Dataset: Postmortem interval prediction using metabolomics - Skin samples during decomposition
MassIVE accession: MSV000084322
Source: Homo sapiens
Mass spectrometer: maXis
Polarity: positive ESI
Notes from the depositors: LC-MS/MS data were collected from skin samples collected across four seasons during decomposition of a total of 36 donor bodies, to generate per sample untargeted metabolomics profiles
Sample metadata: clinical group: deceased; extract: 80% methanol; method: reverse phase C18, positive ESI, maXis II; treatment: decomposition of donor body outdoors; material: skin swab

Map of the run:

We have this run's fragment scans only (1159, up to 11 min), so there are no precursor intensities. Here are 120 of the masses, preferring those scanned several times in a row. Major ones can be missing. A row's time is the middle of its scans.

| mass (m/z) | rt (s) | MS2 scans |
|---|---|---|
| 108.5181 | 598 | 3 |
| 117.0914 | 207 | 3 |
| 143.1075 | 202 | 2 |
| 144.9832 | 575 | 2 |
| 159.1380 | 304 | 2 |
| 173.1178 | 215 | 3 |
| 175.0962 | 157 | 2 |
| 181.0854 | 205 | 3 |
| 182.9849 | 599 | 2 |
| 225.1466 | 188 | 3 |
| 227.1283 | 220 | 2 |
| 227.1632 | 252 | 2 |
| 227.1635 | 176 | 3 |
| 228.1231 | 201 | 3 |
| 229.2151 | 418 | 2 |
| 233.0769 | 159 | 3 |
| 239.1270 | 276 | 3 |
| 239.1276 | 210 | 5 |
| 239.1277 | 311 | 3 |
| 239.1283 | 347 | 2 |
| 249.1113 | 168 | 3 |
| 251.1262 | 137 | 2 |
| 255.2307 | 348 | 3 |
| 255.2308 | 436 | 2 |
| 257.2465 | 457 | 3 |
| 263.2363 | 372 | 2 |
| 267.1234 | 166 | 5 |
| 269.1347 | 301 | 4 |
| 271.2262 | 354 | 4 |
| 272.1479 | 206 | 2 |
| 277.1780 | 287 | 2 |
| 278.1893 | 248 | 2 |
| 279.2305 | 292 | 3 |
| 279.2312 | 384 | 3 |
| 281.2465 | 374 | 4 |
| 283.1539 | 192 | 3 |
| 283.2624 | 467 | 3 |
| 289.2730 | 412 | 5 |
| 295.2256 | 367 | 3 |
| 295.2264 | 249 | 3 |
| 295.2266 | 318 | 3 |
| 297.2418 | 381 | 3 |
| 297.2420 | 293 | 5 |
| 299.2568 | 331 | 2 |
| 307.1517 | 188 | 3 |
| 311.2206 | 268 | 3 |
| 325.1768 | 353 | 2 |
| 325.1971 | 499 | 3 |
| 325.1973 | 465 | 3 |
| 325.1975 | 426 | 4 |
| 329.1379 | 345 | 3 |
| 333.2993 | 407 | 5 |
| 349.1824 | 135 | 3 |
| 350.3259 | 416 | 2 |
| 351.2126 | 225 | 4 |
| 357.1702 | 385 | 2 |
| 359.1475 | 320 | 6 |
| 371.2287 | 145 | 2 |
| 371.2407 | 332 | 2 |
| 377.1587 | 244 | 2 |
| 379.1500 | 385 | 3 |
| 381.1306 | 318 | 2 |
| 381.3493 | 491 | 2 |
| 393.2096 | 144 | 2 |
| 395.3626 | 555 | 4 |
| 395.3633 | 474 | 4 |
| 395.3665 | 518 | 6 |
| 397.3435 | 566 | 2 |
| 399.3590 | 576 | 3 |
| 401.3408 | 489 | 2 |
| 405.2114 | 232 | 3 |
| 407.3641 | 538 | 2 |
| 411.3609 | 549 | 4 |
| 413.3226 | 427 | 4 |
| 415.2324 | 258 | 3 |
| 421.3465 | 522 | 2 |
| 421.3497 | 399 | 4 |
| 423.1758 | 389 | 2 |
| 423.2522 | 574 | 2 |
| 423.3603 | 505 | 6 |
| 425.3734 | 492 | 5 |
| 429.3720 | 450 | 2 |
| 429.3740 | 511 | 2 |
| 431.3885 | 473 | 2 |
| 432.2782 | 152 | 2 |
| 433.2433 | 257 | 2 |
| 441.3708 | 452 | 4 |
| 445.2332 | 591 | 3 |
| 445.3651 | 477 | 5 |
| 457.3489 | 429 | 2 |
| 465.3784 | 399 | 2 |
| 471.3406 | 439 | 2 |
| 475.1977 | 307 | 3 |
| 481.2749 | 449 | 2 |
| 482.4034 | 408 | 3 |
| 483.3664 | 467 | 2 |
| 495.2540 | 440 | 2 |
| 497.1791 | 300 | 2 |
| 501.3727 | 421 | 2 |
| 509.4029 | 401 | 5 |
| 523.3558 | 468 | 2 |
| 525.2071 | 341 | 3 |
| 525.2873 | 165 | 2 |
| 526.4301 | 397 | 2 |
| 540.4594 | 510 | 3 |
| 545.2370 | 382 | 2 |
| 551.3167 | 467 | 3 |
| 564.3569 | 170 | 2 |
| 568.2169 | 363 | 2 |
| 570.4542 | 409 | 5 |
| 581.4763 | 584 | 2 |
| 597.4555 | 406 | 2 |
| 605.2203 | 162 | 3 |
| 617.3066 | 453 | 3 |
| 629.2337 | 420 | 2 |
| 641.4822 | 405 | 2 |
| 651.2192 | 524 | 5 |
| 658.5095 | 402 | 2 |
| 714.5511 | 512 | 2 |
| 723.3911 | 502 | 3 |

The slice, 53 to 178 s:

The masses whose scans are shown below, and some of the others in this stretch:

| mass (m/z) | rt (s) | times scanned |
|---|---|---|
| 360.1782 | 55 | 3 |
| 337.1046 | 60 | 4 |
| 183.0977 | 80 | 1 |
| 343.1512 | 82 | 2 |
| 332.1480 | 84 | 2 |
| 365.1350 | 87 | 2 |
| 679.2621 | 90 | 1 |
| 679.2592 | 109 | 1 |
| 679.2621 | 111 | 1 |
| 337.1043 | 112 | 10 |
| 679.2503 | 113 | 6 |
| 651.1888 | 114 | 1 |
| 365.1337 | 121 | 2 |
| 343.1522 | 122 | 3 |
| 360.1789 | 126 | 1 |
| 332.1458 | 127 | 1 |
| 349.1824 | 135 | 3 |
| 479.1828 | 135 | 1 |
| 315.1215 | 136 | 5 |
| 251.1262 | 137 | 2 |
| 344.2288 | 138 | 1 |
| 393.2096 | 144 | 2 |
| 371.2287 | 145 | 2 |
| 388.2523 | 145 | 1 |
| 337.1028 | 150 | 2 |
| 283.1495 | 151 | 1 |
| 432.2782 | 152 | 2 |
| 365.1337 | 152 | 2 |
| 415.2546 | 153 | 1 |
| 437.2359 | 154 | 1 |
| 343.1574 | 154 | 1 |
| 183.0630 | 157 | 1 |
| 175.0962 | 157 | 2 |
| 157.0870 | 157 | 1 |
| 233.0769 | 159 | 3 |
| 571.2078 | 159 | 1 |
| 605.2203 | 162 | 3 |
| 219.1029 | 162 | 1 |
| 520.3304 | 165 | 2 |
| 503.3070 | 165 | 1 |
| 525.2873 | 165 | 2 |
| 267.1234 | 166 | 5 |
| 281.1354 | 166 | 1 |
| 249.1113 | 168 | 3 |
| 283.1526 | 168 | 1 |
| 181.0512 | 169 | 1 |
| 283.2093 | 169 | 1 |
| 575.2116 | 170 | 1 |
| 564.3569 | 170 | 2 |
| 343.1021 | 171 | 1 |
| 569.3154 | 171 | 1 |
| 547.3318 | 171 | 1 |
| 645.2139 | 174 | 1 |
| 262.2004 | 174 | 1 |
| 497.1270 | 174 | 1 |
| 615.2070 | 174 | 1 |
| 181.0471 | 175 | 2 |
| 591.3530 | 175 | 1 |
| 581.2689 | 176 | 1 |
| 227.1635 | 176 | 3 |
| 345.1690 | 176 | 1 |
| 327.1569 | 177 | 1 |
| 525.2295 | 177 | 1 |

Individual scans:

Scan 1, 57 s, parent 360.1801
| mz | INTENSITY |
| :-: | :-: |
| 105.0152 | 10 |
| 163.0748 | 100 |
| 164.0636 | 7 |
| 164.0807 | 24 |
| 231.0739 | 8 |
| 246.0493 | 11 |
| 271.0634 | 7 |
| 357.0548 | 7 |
[M+NH4]+ of C20H22O5; a weak lead is Di(propylene glycol) dibenzoate, CC(COCC(C)OC(=O)c1ccccc1)OC(=O)c1ccccc1 or something close to it. A better scan would help confirm this. Confidence 0.60.
Candidates for C20H22O5 [M+NH4]+, with the chance of each: Di(propylene glycol) dibenzoate, CC(COCC(C)OC(=O)c1ccccc1)OC(=O)c1ccccc1 (26%); 2-(2-benzoyloxypropoxy)propyl benzoate, CC(COC(=O)c1ccccc1)OCC(C)OC(=O)c1ccccc1 (9%); 2-(1-benzoyloxypropan-2-yloxy)propyl benzoate, CC(COC(=O)c1ccccc1)OC(C)COC(=O)c1ccccc1 (8%); 3-(3-benzoyloxypropoxy)propyl benzoate, O=C(OCCCOCCCOC(=O)c1ccccc1)c1ccccc1 (6%); something else (51%)
Peak assignments: 163.0748 C10H11O2+

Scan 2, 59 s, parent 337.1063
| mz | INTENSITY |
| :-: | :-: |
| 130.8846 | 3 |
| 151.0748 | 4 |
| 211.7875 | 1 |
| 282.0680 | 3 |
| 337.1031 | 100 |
[M+Na]+ of C18H18O5, probably Diethylene glycol dibenzoate, O=C(OCCOCCOC(=O)c1ccccc1)c1ccccc1. A better scan would help confirm this. Confidence 0.80.
Candidates for C18H18O5 [M+Na]+, with the chance of each: Diethylene glycol dibenzoate, O=C(OCCOCCOC(=O)c1ccccc1)c1ccccc1 (80%); something else (20%)

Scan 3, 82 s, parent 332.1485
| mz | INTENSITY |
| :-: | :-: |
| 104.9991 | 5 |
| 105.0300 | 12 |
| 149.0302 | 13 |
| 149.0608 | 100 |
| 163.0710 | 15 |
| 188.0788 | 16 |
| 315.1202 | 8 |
[M+NH4]+ of C18H18O5, probably Diethylene glycol dibenzoate, O=C(OCCOCCOC(=O)c1ccccc1)c1ccccc1. Confidence 0.82.
Candidates for C18H18O5 [M+NH4]+, with the chance of each: Diethylene glycol dibenzoate, O=C(OCCOCCOC(=O)c1ccccc1)c1ccccc1 (82%); something else (18%)
Peak assignments: 149.0608 C9H9O2+; 315.1202 C18H19O5+ loss of NH3

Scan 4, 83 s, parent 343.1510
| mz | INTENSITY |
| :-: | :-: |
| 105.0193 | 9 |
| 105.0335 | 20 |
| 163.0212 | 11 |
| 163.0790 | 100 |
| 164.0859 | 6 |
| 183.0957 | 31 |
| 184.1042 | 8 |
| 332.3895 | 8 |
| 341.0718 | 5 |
Best ion formula, uncertain: C20H23O5+. A better scan would help confirm this. Much of the strong signal is not assigned to this ion.

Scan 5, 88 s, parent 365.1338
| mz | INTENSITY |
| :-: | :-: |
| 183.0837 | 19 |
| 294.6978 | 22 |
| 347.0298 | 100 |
Best ion formula, uncertain: C20H22NaO5+. A better scan would help confirm this.

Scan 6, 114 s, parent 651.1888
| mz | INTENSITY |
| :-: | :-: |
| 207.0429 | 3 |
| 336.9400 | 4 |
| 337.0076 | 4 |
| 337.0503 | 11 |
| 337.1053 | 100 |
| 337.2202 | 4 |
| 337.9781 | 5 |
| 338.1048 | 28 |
Candidate ion formulas, none certain: C23H40O19P+ 0.12. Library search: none.

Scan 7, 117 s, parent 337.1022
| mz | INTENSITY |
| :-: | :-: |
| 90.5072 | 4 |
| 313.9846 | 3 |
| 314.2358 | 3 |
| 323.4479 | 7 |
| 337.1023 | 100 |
Best ion formula, uncertain: C18H18NaO5+. A better scan would help confirm this.

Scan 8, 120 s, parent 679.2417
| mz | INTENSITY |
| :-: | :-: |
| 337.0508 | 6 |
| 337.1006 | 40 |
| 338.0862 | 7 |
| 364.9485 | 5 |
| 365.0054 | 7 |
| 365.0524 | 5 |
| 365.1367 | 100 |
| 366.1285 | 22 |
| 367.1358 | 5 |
Candidate ion formulas, none certain: C29H43O18+ 0.37. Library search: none.

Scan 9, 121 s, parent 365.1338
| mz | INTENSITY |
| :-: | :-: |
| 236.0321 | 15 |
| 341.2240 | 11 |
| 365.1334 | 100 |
Ion formula C20H22NaO5+; adduct and structure open. Another ion of the same compound would help confirm this.

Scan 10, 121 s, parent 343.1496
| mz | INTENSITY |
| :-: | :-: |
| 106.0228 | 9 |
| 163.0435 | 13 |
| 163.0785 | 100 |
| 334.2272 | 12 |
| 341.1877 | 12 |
Ion formula C20H23O5+; adduct and structure open. A better scan would help confirm this. Much of the strong signal is not assigned to this ion.

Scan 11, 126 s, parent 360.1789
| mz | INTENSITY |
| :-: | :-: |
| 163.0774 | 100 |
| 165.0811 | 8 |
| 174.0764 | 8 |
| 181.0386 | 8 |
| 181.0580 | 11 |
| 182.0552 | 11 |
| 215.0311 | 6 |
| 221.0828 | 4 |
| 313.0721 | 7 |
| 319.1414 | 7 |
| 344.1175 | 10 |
Ion formula C20H26NO5+; adduct and structure open. A better scan would help confirm this. Much of the strong signal is not assigned to this ion.

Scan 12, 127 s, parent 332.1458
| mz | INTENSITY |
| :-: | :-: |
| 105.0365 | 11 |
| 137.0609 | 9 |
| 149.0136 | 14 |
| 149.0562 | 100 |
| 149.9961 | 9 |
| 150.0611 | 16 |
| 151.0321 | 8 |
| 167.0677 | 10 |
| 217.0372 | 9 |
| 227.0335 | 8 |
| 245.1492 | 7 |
Ion formula C18H22NO5+; adduct and structure open. A better scan would help confirm this. Much of the strong signal is not assigned to this ion.

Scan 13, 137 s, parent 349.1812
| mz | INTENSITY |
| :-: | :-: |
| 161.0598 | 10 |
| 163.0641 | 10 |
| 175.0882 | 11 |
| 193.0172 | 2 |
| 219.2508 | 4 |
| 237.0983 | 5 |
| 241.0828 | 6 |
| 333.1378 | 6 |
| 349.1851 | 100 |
Best ion formula, uncertain: C14H30NaO8+. Another ion of the same compound would help confirm this.

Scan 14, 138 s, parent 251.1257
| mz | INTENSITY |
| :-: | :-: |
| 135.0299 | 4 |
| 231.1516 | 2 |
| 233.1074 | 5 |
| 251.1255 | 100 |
Best ion formula, uncertain: C12H20NaO4+. Another ion of the same compound would help confirm this.

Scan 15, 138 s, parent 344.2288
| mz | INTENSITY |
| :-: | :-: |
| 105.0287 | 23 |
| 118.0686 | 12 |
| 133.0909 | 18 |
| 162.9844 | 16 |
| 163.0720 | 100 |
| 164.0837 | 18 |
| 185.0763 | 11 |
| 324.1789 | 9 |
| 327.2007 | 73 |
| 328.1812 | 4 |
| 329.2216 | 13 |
Ion formula C14H34NO8+; adduct and structure open. A better scan would help confirm this. Much of the strong signal is not assigned to this ion.

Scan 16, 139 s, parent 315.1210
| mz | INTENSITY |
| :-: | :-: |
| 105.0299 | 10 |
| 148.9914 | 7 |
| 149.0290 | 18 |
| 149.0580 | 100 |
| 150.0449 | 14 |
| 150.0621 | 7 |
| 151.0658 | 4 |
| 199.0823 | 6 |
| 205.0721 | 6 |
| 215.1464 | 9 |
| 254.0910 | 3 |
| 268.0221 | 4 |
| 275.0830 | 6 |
[M+H]+ of C18H18O5, probably Diethylene glycol dibenzoate, O=C(OCCOCCOC(=O)c1ccccc1)c1ccccc1. A better scan would help confirm this. Confidence 0.87.
Candidates for C18H18O5 [M+H]+, with the chance of each: Diethylene glycol dibenzoate, O=C(OCCOCCOC(=O)c1ccccc1)c1ccccc1 (87%); something else (13%)
Peak assignments: 149.0580 C9H9O2+

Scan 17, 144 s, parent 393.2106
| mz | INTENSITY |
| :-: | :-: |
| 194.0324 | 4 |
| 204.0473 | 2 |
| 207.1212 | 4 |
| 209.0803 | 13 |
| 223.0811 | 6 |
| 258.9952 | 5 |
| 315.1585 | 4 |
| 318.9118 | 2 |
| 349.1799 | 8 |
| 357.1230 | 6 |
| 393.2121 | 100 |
Best ion formula, uncertain: C16H34NaO9+. Another ion of the same compound would help confirm this. Confidence 0.84.
Peak assignments: 207.1212 C9H19O5+; 223.0811 C8H15O7+; 349.1799 C14H30NaO8+ loss of C2H4O; 393.2121 precursor

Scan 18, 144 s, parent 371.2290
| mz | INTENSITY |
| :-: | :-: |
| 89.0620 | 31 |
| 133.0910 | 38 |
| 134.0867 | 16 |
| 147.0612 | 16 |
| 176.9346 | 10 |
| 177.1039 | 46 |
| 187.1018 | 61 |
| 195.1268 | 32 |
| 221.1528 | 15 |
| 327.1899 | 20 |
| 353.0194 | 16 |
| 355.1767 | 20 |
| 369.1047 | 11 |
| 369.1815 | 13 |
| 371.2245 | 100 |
Ion formula C16H35O9+; adduct and structure open. A better scan would help confirm this. Much of the strong signal is not assigned to this ion.

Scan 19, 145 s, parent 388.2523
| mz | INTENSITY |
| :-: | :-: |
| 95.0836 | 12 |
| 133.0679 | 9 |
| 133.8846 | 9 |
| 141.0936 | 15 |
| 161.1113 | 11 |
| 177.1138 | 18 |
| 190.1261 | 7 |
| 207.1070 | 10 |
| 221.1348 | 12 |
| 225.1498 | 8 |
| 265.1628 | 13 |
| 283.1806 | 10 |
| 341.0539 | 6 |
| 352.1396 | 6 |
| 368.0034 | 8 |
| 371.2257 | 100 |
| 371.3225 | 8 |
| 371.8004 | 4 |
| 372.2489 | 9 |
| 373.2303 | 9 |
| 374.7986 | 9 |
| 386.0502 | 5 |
Best ion formula, uncertain: C16H38NO9+. Another ion of the same compound would help confirm this. Confidence 0.83.
Peak assignments: 177.1138 C8H17O4+; 225.1498 C13H21O3+; 371.2257 C16H35O9+ loss of NH3

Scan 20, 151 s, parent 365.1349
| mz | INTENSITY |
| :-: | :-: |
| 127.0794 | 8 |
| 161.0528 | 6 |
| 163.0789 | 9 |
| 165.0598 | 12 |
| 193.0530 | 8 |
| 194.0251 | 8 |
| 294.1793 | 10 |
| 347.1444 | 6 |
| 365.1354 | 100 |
Ion formula C20H22NaO5+; adduct and structure open. Another ion of the same compound would help confirm this.

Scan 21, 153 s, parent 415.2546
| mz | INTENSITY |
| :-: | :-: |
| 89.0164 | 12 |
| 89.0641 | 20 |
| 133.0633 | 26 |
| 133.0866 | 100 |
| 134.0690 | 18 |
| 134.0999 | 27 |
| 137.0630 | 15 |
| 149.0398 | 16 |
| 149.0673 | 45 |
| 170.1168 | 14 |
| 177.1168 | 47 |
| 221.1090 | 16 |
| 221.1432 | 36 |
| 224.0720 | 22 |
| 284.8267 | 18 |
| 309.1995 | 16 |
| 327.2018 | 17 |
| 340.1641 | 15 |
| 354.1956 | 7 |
[M+H]+ of C18H38O10, probably Nonaethylene glycol, OCCOCCOCCOCCOCCOCCOCCOCCOCCO. Much of the strong signal is not assigned to this ion.

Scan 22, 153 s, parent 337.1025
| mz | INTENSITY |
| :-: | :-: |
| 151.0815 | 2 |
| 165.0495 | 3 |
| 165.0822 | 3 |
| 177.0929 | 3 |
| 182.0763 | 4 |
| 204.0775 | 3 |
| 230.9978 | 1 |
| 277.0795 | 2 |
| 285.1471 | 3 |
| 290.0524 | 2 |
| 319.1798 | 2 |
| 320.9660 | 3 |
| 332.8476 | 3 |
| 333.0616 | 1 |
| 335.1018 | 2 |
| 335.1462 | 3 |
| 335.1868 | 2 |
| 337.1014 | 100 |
Best ion formula, uncertain: C18H18NaO5+. Another ion of the same compound would help confirm this.

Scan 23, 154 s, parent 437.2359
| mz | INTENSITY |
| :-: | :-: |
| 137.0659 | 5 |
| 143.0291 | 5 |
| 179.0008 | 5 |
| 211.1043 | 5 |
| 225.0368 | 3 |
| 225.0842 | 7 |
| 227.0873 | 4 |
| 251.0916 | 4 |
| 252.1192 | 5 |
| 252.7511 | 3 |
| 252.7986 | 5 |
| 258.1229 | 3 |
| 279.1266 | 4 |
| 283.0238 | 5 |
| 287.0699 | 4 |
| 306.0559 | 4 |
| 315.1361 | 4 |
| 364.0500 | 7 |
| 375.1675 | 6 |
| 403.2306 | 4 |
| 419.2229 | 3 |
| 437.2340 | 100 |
Appears at about the same time as scan 21, and together they fit one molecule, C18H38O10, as [M+H]+ there and [M+Na]+ here. So this ion is probably C18H38NaO10+.

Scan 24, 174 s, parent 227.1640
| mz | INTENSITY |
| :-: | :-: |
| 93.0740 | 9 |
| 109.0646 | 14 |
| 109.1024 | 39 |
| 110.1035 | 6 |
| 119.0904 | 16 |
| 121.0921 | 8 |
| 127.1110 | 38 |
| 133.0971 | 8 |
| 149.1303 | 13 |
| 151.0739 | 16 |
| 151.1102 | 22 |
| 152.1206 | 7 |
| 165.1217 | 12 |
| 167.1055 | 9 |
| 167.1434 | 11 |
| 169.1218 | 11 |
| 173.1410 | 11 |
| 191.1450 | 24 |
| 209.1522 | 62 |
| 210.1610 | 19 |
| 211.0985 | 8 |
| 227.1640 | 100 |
Ion formula C13H23O3+; adduct and structure open. Confidence 0.98.
Peak assignments: 109.0646 C7H9O+; 109.1024 C8H13+; 127.1110 C8H15O+; 151.1102 C10H15O+ loss of C3H8O2; 167.1055 C10H15O2+ loss of C3H8O; 167.1434 C11H19O+ loss of C2H4O2; 169.1218 C10H17O2+ loss of C3H6O; 191.1450 C13H19O+ loss of 2 H2O; 209.1522 C13H21O2+ loss of H2O; 227.1640 precursor

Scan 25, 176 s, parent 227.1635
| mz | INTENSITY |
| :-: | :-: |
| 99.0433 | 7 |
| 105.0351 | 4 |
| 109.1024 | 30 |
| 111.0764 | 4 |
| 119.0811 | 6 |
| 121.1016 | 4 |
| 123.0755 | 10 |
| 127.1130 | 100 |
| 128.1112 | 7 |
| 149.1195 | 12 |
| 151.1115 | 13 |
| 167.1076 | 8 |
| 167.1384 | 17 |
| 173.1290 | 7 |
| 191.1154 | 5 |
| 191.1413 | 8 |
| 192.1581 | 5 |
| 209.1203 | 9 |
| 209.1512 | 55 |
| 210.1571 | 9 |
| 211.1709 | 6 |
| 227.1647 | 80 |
Likely formula C13H22O3 ([M+H]+, ion C13H23O3+). Confidence 0.90.
Peak assignments: 99.0433 C5H7O2+; 105.0351 C7H5O+; 109.1024 C8H13+; 121.1016 C9H13+; 127.1130 C8H15O+; 151.1115 C10H15O+ loss of C3H8O2; 167.1076 C10H15O2+ loss of C3H8O; 191.1413 C13H19O+ loss of 2 H2O; 227.1647 precursor

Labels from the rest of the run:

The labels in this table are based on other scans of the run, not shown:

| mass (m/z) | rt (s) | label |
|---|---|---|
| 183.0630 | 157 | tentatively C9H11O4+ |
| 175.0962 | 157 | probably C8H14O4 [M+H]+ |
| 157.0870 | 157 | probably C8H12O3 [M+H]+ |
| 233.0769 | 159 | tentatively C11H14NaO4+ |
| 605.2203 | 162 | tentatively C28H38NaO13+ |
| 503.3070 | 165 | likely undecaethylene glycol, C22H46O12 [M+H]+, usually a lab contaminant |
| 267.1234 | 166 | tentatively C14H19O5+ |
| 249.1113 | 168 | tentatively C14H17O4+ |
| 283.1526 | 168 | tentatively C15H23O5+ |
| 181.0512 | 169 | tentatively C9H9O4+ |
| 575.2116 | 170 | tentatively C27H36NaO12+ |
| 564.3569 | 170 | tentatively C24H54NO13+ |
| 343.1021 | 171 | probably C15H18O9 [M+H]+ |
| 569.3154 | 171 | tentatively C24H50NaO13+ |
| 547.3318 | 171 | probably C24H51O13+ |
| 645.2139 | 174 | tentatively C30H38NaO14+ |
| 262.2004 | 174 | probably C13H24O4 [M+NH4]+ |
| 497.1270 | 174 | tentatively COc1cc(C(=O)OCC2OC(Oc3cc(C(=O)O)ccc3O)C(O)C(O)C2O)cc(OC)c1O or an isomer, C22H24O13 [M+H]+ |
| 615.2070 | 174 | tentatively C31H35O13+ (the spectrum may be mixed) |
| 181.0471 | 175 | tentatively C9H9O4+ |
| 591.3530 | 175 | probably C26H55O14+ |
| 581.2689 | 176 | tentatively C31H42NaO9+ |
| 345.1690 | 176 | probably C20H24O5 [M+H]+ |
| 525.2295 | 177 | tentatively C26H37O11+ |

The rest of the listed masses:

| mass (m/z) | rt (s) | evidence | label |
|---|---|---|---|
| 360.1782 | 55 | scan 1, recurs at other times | tentatively Di(propylene glycol) dibenzoate or an isomer, C20H22O5 [M+NH4]+, usually a lab contaminant (perhaps background, or a peak's tail) |
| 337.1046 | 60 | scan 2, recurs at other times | likely Diethylene glycol dibenzoate, C18H18O5 [M+Na]+, usually a lab contaminant (perhaps background, or a peak's tail) |
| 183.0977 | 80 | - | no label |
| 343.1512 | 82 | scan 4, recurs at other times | tentatively C20H23O5+ (the spectrum may be mixed) (perhaps background, or a peak's tail) |
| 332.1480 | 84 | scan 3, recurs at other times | likely Diethylene glycol dibenzoate, C18H18O5 [M+NH4]+, usually a lab contaminant (perhaps background, or a peak's tail) |
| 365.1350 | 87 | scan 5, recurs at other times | tentatively C20H22NaO5+ (perhaps background, or a peak's tail) |
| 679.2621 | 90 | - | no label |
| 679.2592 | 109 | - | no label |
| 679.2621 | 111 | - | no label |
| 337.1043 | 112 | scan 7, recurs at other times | tentatively C18H18NaO5+ (perhaps background, or a peak's tail) |
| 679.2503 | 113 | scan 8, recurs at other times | no label (perhaps background, or a peak's tail) |
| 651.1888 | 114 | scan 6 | no label |
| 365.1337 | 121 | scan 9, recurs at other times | probably C20H22NaO5+ (perhaps background, or a peak's tail) |
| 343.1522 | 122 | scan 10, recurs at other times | probably C20H23O5+ (the spectrum may be mixed) (perhaps background, or a peak's tail) |
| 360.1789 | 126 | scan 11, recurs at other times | probably C20H26NO5+ (the spectrum may be mixed) (perhaps background, or a peak's tail) |
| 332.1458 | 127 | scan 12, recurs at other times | probably C18H22NO5+ (the spectrum may be mixed) (perhaps background, or a peak's tail) |
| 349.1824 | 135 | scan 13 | tentatively C14H30NaO8+ |
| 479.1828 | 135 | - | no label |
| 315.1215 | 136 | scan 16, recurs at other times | likely Diethylene glycol dibenzoate, C18H18O5 [M+H]+, usually a lab contaminant (perhaps background, or a peak's tail) |
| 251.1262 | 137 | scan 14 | tentatively C12H20NaO4+ |
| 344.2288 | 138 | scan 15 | probably C14H34NO8+ (the spectrum may be mixed) |
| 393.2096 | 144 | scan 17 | tentatively C16H34NaO9+ |
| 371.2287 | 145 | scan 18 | probably C16H35O9+ (the spectrum may be mixed) |
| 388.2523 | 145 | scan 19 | tentatively C16H38NO9+ |
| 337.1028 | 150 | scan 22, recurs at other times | tentatively C18H18NaO5+ (perhaps background, or a peak's tail) |
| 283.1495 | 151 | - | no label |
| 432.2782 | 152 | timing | probably [M+NH4]+ of the molecule that gives 415.2546 (likely Nonaethylene glycol), usually a lab contaminant |
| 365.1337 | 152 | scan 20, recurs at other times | probably C20H22NaO5+ (perhaps background, or a peak's tail) |
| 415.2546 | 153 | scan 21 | likely Nonaethylene glycol, C18H38O10 [M+H]+ (the spectrum may be mixed), usually a lab contaminant |
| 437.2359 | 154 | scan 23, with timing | probably [M+Na]+ of the molecule that gives 415.2546 (likely Nonaethylene glycol), usually a lab contaminant |
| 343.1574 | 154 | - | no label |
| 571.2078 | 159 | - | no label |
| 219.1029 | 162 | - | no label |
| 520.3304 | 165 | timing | probably [M+NH4]+ of the molecule that gives 503.3070 (likely undecaethylene glycol), usually a lab contaminant |
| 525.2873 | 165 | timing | probably [M+Na]+ of the molecule that gives 503.3070 (likely undecaethylene glycol), usually a lab contaminant |
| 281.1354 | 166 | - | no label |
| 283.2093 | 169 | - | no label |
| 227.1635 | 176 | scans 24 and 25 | probably C13H22O3 [M+H]+ |
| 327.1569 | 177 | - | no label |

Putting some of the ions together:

- At 153 s, 3 masses probably come from one molecule, likely Nonaethylene glycol (C18H38O10), usually a lab contaminant: 415.2546 [M+H]+, 437.2359 [M+Na]+ and 432.2782 [M+NH4]+.
- At 165 s, 3 masses probably come from one molecule, likely undecaethylene glycol (C22H46O12), usually a lab contaminant: 503.3070 [M+H]+, 525.2873 [M+Na]+ and 520.3304 [M+NH4]+.